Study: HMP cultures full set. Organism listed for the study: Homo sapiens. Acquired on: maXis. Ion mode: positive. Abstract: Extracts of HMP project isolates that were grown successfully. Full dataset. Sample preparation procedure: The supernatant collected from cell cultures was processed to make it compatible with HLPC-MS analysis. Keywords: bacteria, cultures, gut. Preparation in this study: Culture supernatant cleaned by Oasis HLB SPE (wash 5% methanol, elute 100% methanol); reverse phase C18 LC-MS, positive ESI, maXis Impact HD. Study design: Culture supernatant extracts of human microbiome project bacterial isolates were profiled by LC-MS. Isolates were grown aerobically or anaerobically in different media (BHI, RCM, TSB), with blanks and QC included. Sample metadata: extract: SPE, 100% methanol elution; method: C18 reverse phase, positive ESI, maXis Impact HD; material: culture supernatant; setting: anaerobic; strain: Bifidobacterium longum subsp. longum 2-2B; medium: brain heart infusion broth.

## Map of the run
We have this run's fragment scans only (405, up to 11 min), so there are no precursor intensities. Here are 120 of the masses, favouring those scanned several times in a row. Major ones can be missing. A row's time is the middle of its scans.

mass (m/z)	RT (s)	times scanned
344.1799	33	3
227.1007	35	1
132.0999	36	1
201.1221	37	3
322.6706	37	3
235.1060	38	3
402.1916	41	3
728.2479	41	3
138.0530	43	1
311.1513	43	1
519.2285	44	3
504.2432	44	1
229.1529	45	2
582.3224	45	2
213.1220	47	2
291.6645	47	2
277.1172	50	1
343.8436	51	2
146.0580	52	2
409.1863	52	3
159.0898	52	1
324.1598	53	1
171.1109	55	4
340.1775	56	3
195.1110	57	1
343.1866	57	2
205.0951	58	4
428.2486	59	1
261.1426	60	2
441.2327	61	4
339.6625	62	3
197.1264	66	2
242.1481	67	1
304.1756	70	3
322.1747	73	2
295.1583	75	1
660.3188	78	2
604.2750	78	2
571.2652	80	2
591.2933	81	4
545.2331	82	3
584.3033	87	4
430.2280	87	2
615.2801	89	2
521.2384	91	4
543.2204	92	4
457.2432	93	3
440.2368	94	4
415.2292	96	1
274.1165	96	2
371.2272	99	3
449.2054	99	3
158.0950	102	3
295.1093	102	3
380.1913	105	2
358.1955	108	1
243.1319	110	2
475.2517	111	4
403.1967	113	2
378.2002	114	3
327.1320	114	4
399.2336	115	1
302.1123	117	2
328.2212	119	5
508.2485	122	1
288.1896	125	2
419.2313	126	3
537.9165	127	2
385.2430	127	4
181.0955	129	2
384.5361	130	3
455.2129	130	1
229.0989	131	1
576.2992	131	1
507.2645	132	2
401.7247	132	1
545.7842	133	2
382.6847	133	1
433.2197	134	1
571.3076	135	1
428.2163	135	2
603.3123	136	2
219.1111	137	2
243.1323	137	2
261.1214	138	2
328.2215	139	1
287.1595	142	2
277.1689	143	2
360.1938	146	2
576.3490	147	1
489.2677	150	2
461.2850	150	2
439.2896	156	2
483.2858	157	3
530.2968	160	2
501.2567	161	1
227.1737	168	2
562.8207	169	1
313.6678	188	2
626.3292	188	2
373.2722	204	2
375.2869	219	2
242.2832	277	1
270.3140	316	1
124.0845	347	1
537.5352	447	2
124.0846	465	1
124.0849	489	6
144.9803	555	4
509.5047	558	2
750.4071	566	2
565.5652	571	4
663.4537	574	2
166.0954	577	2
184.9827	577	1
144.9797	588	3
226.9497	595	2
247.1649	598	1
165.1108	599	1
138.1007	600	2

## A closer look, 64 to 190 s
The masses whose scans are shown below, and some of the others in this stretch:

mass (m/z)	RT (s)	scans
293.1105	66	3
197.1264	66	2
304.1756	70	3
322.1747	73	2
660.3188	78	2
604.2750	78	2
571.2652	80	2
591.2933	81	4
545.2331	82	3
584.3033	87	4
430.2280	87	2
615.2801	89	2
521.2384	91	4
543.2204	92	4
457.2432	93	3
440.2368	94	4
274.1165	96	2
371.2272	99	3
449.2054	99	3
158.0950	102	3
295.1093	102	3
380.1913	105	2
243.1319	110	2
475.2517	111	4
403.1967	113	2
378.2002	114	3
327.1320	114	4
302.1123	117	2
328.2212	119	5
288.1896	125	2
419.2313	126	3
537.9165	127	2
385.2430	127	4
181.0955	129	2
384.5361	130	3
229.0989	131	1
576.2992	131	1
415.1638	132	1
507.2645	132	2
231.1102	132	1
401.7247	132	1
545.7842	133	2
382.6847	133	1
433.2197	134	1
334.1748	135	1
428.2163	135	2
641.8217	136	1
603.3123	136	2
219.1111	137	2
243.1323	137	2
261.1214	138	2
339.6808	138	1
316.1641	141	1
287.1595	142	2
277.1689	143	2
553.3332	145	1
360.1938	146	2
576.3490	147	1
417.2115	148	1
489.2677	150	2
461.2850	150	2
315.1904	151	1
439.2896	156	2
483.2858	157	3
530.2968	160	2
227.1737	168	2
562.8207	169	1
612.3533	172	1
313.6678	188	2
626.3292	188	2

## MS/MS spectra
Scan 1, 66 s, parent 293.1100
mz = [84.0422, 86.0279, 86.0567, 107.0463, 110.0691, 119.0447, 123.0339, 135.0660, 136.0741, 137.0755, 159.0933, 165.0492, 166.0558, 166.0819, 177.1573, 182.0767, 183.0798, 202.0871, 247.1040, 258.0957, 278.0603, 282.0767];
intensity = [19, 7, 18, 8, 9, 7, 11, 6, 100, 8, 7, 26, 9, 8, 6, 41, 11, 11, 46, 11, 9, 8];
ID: Ion formula probably C15H15F2N2O2+. Likely class: Carboxylic acids and derivatives.
Assigned peaks: m/z 123.0339 C6H4FN2+; m/z 136.0741 C8H10NO+; m/z 159.0933 C7H12FN2O+; m/z 182.0767 C10H10F2N+; m/z 202.0871 C12H12NO2+; m/z 247.1040 C14H13F2N2+; m/z 258.0957 C15H12F2N2+•
Possible structures for C15H14F2N2O2 [M+H]+ (probability): 14% NC(Cc1ccc(O)cc1)C(=O)Nc1ccc(F)cc1F; 6% NC(Cc1ccc(O)cc1)C(=O)Nc1cc(F)cc(F)c1; 3% NC(Cc1ccc(O)cc1)C(=O)Nc1cc(F)ccc1F; 3% NC(Cc1ccc(O)cc1)C(=O)Nc1c(F)cccc1F; 74% something else

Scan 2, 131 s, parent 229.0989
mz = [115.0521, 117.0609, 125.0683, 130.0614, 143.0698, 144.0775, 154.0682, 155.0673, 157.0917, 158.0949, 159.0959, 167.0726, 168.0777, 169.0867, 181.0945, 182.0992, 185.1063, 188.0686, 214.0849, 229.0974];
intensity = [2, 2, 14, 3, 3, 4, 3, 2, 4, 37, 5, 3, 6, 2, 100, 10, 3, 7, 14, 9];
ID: Composition C10H17N2O2S+; not identified further. A better scan would help confirm this. Some main peaks are unassigned, so the spectrum may be mixed.

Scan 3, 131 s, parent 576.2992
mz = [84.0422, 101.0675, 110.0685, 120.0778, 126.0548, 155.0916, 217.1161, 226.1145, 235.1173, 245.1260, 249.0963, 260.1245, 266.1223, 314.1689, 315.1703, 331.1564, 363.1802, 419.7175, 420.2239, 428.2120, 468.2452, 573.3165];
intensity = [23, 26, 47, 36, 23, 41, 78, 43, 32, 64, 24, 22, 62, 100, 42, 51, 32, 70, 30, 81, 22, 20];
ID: Ion formula probably C28H42N5O8+. A better scan would help confirm this.
Assigned peaks: m/z 126.0548 C6H8NO2+; m/z 155.0916 C6H11N4O+; m/z 226.1145 C5H16N5O5+; m/z 260.1245 C10H18N3O5+; m/z 314.1689 C14H24N3O5+; m/z 363.1802 C20H27O6+; m/z 428.2120 C18H30N5O7+

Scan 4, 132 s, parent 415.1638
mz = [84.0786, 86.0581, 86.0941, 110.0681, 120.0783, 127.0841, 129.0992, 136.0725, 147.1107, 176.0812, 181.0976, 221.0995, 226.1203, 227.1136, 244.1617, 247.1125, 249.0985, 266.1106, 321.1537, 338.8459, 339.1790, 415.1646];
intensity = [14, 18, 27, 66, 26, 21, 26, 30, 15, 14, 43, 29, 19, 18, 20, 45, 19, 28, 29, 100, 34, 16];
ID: Ion formula probably C17H27N4O6S+. A better scan would help confirm this.
Assigned peaks: m/z 176.0812 C9H10N3O+; m/z 181.0976 C9H13N2O2+; m/z 221.0995 C13H17OS+; m/z 227.1136 C9H15N4O3+; m/z 249.0985 C11H13N4O3+; m/z 321.1537 C15H21N4O4+; m/z 339.1790 C16H25N3O5+•; m/z 415.1646 C17H27N4O6S+ (precursor)

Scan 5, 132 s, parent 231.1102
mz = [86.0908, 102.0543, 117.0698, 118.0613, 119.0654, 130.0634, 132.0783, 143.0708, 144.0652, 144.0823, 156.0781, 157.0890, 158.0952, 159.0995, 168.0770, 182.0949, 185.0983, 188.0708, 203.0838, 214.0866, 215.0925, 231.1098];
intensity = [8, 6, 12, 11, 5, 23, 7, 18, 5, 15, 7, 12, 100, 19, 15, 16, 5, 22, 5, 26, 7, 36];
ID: Low-mass fragments fit 117.0698 C9H9+, 102.0543 C4H8NO2+.

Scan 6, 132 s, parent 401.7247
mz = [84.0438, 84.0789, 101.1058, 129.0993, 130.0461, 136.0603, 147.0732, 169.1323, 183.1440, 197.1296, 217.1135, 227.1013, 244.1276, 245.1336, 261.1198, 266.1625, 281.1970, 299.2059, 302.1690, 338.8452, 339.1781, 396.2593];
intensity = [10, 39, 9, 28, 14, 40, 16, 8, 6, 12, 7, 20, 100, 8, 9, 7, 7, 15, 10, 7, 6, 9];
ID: Low-mass fragments fit 101.1058 C5H13N2+, 84.0438 C4H6NO+.

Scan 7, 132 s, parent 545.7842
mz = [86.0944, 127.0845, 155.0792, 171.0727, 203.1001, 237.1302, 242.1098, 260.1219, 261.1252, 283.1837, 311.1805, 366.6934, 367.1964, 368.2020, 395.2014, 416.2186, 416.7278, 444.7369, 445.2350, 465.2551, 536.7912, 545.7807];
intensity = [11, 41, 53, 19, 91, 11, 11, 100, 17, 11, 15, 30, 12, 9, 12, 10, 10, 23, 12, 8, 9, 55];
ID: Not annotated.

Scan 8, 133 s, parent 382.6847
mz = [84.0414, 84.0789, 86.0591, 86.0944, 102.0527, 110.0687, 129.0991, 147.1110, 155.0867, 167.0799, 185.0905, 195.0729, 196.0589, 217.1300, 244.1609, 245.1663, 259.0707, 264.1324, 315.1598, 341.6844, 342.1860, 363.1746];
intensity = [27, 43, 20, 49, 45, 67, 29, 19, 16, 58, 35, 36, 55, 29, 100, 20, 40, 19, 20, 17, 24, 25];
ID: Low-mass fragments fit 86.0591 C4H8NO+.

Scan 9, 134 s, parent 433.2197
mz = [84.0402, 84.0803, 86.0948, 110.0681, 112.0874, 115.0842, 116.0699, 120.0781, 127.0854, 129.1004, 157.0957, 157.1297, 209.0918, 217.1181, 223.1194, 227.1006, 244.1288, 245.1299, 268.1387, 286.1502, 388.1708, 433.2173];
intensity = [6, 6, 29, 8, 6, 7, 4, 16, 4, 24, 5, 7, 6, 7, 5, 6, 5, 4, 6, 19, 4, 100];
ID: Ion formula probably C20H29N6O5+.
Assigned peaks: m/z 84.0803 C5H10N+; m/z 112.0874 C5H10N3+; m/z 116.0699 C5H10NO2+; m/z 127.0854 C6H11N2O+; m/z 209.0918 C10H13N2O3+; m/z 223.1194 C10H15N4O2+; m/z 244.1288 C10H18N3O4+; m/z 268.1387 C11H18N5O3+; m/z 286.1502 C11H20N5O4+; m/z 388.1708 C19H24N4O5+•; m/z 433.2173 C20H29N6O5+ (precursor)

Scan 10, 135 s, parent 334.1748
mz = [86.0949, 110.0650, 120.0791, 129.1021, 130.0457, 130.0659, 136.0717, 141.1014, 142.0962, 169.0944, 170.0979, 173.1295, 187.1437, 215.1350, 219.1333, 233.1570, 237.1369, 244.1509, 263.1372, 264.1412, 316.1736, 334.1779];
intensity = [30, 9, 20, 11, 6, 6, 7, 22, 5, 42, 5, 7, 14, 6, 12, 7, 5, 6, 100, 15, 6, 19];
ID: Likely formula C17H23N3O4 ([M+H]+, ion C17H24N3O4+). A better scan would help confirm this.
Assigned peaks: m/z 129.1021 C6H13N2O+; m/z 130.0659 C9H8N+; m/z 136.0717 C3H10N3O3+; m/z 141.1014 C7H13N2O+; m/z 142.0962 C6H12N3O+; m/z 187.1437 C9H19N2O2+; m/z 219.1333 C9H19N2O4+; m/z 237.1369 C16H17N2+; m/z 263.1372 C14H19N2O3+; m/z 334.1779 C17H24N3O4+ (precursor)
Possible structures for C17H23N3O4 [M+H]+ (probability): 17% Phe-Ala-Pro, CC(NC(=O)C(N)Cc1ccccc1)C(=O)N1CCCC1C(=O)O; 14% Ala-Phe-Pro, CC(N)C(=O)NC(Cc1ccccc1)C(=O)N1CCCC1C(=O)O; 69% something else

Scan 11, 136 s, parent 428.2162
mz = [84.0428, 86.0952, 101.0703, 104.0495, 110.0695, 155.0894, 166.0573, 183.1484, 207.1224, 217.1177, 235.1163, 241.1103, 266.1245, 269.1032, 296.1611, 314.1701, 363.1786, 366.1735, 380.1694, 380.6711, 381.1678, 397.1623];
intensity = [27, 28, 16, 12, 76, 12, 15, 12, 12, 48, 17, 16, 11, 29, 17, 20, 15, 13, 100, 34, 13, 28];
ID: Low-mass fragments fit 104.0495 C7H6N+, 101.0703 C4H9N2O+, 86.0952 C5H12N+. Commonly read as 86.0952 (leucine or isoleucine immonium), though other structures fit.

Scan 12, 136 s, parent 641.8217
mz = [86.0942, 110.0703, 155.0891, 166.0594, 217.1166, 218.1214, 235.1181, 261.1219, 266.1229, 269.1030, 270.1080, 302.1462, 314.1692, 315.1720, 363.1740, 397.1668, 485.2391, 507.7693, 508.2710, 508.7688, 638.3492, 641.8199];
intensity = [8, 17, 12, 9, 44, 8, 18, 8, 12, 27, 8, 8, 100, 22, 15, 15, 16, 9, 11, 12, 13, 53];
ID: No annotation.

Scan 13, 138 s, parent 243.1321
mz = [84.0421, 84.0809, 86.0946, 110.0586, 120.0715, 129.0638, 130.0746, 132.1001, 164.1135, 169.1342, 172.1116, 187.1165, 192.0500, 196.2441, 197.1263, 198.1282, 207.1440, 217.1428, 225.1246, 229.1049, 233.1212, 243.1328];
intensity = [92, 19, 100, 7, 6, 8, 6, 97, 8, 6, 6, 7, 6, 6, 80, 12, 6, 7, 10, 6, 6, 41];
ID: Composition C11H19N2O4+; not identified further. A better scan would help confirm this.

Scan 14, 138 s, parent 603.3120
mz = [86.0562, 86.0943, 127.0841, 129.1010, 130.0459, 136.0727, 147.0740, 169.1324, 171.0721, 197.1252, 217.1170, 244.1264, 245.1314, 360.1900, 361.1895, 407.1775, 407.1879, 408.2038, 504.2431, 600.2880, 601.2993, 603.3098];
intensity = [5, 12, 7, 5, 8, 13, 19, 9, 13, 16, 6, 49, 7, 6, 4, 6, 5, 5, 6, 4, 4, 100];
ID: Likely formula C29H42N6O8 ([M+H]+, ion C29H43N6O8+). A better scan would help confirm this.
Assigned peaks: m/z 129.1010 C6H13N2O+; m/z 169.1324 C9H17N2O+; m/z 197.1252 C5H17N4O4+; m/z 217.1170 C9H17N2O4+; m/z 244.1264 C8H16N6O3+•; m/z 360.1900 C19H26N3O4+; m/z 361.1895 C23H25N2O2+; m/z 407.1775 C20H27N2O7+; m/z 407.1879 C14H27N6O8+; m/z 504.2431 C24H34N5O7+; m/z 603.3098 C29H43N6O8+ (precursor)
Possible structures for C29H42N6O8 [M+H]+ (probability): 28% CC(C)C(N)C(=O)N1CCCC1C(=O)NC(Cc1ccc(O)cc1)C(=O)N1CCCC1C(=O)NC(CCC(N)=O)C(=O)O; 3% CC(C)C(NC(=O)C1CCCN1)C(=O)NC(Cc1ccc(O)cc1)C(=O)NC(CCC(N)=O)C(=O)N1CCCC1C(=O)O (in silico); 69% something else

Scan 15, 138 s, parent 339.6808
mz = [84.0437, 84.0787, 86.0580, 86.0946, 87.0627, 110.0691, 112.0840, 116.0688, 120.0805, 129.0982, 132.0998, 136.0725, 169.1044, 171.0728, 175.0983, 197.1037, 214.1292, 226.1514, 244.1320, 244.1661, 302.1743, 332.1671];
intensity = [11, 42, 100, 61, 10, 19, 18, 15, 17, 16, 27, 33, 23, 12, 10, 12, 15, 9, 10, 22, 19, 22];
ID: Low-mass fragments fit 84.0437 C4H6NO+.

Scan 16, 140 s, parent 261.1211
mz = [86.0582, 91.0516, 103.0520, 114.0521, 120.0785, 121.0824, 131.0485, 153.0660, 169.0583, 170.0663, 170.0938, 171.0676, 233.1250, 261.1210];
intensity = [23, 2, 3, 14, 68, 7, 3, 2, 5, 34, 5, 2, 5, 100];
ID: Composition C14H17N2O3+; not identified further. A better scan would help confirm this.

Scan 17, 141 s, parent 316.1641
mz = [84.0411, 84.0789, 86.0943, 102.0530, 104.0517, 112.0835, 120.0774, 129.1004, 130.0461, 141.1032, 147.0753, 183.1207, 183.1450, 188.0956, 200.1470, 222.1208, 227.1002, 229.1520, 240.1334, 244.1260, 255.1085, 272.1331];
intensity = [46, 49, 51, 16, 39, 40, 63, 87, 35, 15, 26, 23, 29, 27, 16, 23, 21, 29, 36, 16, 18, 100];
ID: Low-mass fragments fit 147.0753 C5H11N2O3+.

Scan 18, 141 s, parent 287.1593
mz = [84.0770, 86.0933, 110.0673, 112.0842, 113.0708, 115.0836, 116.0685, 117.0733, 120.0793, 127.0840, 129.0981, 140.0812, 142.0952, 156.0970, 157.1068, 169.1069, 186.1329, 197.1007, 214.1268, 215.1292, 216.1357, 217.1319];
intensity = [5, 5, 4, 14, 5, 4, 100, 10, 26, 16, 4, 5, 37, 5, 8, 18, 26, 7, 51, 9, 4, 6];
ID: Ion formula probably C13H23N2O5+. This spectrum alone may not be enough to confirm it.

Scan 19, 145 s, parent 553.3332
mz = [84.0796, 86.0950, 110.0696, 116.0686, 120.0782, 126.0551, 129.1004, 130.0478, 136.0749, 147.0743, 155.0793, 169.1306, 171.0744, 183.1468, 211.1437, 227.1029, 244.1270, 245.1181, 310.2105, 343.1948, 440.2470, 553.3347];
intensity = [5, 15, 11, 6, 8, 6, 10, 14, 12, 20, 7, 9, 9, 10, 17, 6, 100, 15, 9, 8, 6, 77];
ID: [M+H]+ of C26H44N6O7; a weak lead is CC(C)CC(N)C(=O)N1CCCC1C(=O)NC(C(=O)N1CCCC1C(=O)NC(CCC(N)=O)C(=O)O)C(C)C or something close to it.
Assigned peaks: m/z 84.0796 C5H10N+; m/z 86.0950 C5H12N+; m/z 126.0551 C6H8NO2+; m/z 136.0749 C8H10NO+; m/z 211.1437 C11H19N2O2+; m/z 310.2105 C16H28N3O3+; m/z 440.2470 C20H34N5O6+; m/z 553.3347 C26H45N6O7+ (precursor)

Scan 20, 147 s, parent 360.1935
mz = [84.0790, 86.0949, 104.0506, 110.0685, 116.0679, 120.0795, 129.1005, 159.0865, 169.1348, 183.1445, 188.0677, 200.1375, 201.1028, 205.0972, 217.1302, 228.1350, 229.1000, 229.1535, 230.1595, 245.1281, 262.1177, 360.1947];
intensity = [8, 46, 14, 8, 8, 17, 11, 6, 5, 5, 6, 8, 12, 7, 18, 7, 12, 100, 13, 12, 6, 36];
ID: Likely formula C16H29N3O4S ([M+H]+, ion C16H30N3O4S+). A better scan would help confirm this.
Assigned peaks: m/z 200.1375 C9H18N3O2+; m/z 229.1000 C10H17N2O2S+; m/z 229.1535 C11H21N2O3+; m/z 245.1281 C14H17N2O2+; m/z 360.1947 C16H30N3O4S+ (precursor)
Possible structures for C16H29N3O4S [M+H]+ (probability): 21% Met-Pro-Ile, CCC(C)C(NC(=O)C1CCCN1C(=O)C(N)CCSC)C(=O)O; 11% Met-Ile-Pro, CCC(C)C(NC(=O)C(N)CCSC)C(=O)N1CCCC1C(=O)O; 6% Met-Leu-Pro, CSCCC(N)C(=O)NC(CC(C)C)C(=O)N1CCCC1C(=O)O; 6% Met-Pro-Leu, CSCCC(N)C(=O)N1CCCC1C(=O)NC(CC(C)C)C(=O)O; 56% something else

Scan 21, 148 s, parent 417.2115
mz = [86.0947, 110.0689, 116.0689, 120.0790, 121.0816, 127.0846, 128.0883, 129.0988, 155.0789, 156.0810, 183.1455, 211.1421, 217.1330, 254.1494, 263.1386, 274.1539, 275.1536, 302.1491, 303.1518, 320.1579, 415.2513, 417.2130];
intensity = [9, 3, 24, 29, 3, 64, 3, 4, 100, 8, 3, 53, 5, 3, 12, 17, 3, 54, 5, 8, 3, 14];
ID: Likely formula C21H28N4O5 ([M+H]+, ion C21H29N4O5+).
Assigned peaks: m/z 211.1421 C11H19N2O2+; m/z 217.1330 C13H17N2O+; m/z 263.1386 C14H19N2O3+; m/z 274.1539 C15H20N3O2+; m/z 302.1491 C16H20N3O3+; m/z 320.1579 C16H22N3O4+; m/z 417.2130 C21H29N4O5+ (precursor)
Possible structures for C21H28N4O5 [M+H]+ (probability): 13% NCC(=O)N1CCCC1C(=O)NC(Cc1ccccc1)C(=O)N1CCCC1C(=O)O (in silico); 87% something else

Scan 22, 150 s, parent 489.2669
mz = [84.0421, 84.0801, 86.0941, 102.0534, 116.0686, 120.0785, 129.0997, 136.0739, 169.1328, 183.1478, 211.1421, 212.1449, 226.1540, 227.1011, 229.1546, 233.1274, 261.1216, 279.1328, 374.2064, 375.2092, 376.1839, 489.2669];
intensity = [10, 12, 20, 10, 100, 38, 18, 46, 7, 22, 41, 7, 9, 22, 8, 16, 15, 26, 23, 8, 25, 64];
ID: [M+H]+ of C25H36N4O6; a weak lead is CC(C)CC(N)C(=O)N1CCCC1C(=O)NC(Cc1ccc(O)cc1)C(=O)N1CCCC1C(=O)O or something close to it. Likely class: Polypeptides.
Assigned peaks: m/z 84.0801 C5H10N+; m/z 136.0739 C6H8N4+•; m/z 169.1328 C9H17N2O+; m/z 183.1478 C10H19N2O+; m/z 211.1421 C11H19N2O2+; m/z 226.1540 C11H20N3O2+; m/z 227.1011 C10H15N2O4+; m/z 229.1546 C11H21N2O3+; m/z 233.1274 C13H17N2O2+; m/z 261.1216 C14H17N2O3+; m/z 279.1328 C14H19N2O4+; m/z 374.2064 C20H28N3O4+; m/z 376.1839 C19H26N3O5+; m/z 489.2669 C25H37N4O6+ (precursor)
Possible structures for C25H36N4O6 [M+H]+ (probability): 21% CC(C)CC(N)C(=O)N1CCCC1C(=O)NC(Cc1ccc(O)cc1)C(=O)N1CCCC1C(=O)O; 4% CCC(C)C(N)C(=O)N1CCCC1C(=O)NC(Cc1ccc(O)cc1)C(=O)N1CCCC1C(=O)O (in silico); 75% something else

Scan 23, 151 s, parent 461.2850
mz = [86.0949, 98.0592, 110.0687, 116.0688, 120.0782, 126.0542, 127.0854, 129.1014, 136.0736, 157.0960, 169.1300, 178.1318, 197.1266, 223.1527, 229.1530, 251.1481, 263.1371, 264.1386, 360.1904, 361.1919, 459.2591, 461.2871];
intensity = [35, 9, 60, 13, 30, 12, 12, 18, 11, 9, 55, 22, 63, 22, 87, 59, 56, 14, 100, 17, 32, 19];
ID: No annotation.

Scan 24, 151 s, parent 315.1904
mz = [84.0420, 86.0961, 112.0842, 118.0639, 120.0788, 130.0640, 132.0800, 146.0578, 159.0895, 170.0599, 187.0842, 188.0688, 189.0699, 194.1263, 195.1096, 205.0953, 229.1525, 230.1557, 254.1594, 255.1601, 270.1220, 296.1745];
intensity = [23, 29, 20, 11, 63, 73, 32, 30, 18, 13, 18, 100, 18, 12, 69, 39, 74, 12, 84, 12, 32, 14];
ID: Low-mass fragments fit 132.0800 C9H10N+, 86.0961 C5H12N+. Commonly read as 86.0961 (leucine or isoleucine immonium), though other structures fit.

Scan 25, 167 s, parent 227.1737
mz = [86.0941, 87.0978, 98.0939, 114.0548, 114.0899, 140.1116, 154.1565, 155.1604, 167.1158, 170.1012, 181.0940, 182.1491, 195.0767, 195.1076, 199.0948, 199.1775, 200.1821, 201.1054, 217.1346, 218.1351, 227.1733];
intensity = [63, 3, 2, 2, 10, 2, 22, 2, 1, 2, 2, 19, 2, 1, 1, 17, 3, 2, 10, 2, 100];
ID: Ion formula probably C12H23N2O2+. A better scan would help confirm this.

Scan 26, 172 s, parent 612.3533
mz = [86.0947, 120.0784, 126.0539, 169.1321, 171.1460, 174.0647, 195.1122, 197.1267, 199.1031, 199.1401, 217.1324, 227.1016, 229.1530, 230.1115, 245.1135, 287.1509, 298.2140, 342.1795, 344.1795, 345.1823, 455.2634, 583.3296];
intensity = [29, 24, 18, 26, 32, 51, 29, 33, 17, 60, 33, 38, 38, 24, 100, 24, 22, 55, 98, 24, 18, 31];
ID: Not annotated.

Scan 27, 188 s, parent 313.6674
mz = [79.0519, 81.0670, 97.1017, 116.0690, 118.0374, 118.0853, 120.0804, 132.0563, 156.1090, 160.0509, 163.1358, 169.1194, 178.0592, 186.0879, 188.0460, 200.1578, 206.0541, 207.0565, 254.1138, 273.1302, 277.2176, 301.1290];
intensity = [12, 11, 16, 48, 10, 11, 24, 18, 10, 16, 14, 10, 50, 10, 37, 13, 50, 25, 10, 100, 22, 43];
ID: Low-mass fragments fit 97.1017 C7H13+.

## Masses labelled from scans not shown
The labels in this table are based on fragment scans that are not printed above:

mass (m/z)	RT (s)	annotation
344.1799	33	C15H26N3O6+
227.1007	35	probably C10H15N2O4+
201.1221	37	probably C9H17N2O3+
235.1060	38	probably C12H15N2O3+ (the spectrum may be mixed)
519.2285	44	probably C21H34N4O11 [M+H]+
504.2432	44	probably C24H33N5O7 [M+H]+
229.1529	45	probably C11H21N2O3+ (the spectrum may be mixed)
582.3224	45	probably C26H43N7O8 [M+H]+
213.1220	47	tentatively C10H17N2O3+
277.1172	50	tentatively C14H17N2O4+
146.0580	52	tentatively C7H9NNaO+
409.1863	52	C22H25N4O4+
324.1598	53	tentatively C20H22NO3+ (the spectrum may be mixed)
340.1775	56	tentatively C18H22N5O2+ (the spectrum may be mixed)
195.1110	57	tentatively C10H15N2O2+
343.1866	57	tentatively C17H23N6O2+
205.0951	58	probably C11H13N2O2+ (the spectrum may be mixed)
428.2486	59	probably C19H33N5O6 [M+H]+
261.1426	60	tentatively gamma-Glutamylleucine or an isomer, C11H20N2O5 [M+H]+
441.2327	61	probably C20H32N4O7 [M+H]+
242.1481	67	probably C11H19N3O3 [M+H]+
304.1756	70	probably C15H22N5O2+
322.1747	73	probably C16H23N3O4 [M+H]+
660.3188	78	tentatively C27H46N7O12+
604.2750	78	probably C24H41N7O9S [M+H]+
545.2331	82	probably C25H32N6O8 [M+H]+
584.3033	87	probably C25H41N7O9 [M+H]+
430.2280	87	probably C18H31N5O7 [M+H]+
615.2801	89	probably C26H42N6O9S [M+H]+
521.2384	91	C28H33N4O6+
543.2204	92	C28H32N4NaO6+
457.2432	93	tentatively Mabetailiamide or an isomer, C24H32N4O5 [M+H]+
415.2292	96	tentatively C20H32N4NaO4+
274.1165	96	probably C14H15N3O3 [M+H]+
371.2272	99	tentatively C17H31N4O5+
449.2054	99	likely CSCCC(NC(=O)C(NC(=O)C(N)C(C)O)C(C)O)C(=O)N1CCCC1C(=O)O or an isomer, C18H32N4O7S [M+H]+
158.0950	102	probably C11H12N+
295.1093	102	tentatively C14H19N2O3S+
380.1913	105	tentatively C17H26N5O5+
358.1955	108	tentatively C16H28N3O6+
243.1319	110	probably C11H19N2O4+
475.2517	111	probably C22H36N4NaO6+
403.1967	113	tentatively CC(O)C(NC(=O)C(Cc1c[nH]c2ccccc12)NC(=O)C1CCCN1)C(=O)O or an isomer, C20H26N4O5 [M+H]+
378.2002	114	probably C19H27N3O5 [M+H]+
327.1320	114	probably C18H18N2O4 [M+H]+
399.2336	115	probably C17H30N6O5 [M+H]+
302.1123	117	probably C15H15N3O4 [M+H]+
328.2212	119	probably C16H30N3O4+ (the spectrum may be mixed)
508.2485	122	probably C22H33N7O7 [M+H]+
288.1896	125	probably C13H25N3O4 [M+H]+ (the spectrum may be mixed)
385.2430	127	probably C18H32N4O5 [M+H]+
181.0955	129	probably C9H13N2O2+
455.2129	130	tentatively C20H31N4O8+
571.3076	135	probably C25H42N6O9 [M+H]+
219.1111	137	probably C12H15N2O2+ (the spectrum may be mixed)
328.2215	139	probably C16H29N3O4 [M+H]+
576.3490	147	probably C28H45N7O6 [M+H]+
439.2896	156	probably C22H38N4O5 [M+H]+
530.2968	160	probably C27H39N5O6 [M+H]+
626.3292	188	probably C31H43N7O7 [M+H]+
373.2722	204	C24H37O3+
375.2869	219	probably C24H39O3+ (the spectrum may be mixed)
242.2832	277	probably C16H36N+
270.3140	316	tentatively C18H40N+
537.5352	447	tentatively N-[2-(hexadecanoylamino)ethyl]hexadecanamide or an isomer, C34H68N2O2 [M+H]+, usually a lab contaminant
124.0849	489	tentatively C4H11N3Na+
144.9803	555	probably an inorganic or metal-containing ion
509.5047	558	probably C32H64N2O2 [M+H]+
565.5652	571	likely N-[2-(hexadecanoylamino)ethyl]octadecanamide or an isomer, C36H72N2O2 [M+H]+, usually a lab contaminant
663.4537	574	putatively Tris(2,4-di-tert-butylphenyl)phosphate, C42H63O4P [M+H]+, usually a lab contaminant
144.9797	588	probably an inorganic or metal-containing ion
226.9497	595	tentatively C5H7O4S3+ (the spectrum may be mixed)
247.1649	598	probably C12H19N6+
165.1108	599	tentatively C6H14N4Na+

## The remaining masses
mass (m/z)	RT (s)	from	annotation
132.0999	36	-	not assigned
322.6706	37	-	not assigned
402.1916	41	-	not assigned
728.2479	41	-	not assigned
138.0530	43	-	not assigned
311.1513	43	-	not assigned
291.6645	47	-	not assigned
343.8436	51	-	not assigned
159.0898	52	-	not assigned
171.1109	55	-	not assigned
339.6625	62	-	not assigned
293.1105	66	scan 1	tentatively C15H15F2N2O2+
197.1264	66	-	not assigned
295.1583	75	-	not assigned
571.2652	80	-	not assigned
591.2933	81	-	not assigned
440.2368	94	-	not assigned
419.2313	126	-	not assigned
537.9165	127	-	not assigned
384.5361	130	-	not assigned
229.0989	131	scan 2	probably C10H17N2O2S+ (the spectrum may be mixed)
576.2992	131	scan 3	tentatively C28H42N5O8+
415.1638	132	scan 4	tentatively C17H27N4O6S+
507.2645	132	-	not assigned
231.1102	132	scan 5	not assigned
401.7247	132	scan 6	not assigned
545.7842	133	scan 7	not assigned
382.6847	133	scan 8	not assigned
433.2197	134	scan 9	tentatively C20H29N6O5+
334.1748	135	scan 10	probably C17H23N3O4 [M+H]+
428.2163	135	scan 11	not assigned
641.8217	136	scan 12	not assigned
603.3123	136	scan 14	probably C29H42N6O8 [M+H]+
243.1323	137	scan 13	probably C11H19N2O4+
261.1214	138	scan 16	probably C14H17N2O3+
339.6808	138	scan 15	not assigned
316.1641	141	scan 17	not assigned
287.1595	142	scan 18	tentatively C13H23N2O5+
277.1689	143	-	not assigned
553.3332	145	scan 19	tentatively CC(C)CC(N)C(=O)N1CCCC1C(=O)NC(C(=O)N1CCCC1C(=O)NC(CCC(N)=O)C(=O)O)C(C)C or an isomer, C26H44N6O7 [M+H]+
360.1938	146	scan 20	probably C16H29N3O4S [M+H]+
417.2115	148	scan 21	probably C21H28N4O5 [M+H]+
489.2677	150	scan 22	tentatively CC(C)CC(N)C(=O)N1CCCC1C(=O)NC(Cc1ccc(O)cc1)C(=O)N1CCCC1C(=O)O or an isomer, C25H36N4O6 [M+H]+
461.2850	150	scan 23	not assigned
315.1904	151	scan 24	not assigned
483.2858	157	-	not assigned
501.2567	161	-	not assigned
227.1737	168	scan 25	tentatively C12H23N2O2+
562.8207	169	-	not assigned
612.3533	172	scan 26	not assigned
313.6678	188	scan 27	not assigned
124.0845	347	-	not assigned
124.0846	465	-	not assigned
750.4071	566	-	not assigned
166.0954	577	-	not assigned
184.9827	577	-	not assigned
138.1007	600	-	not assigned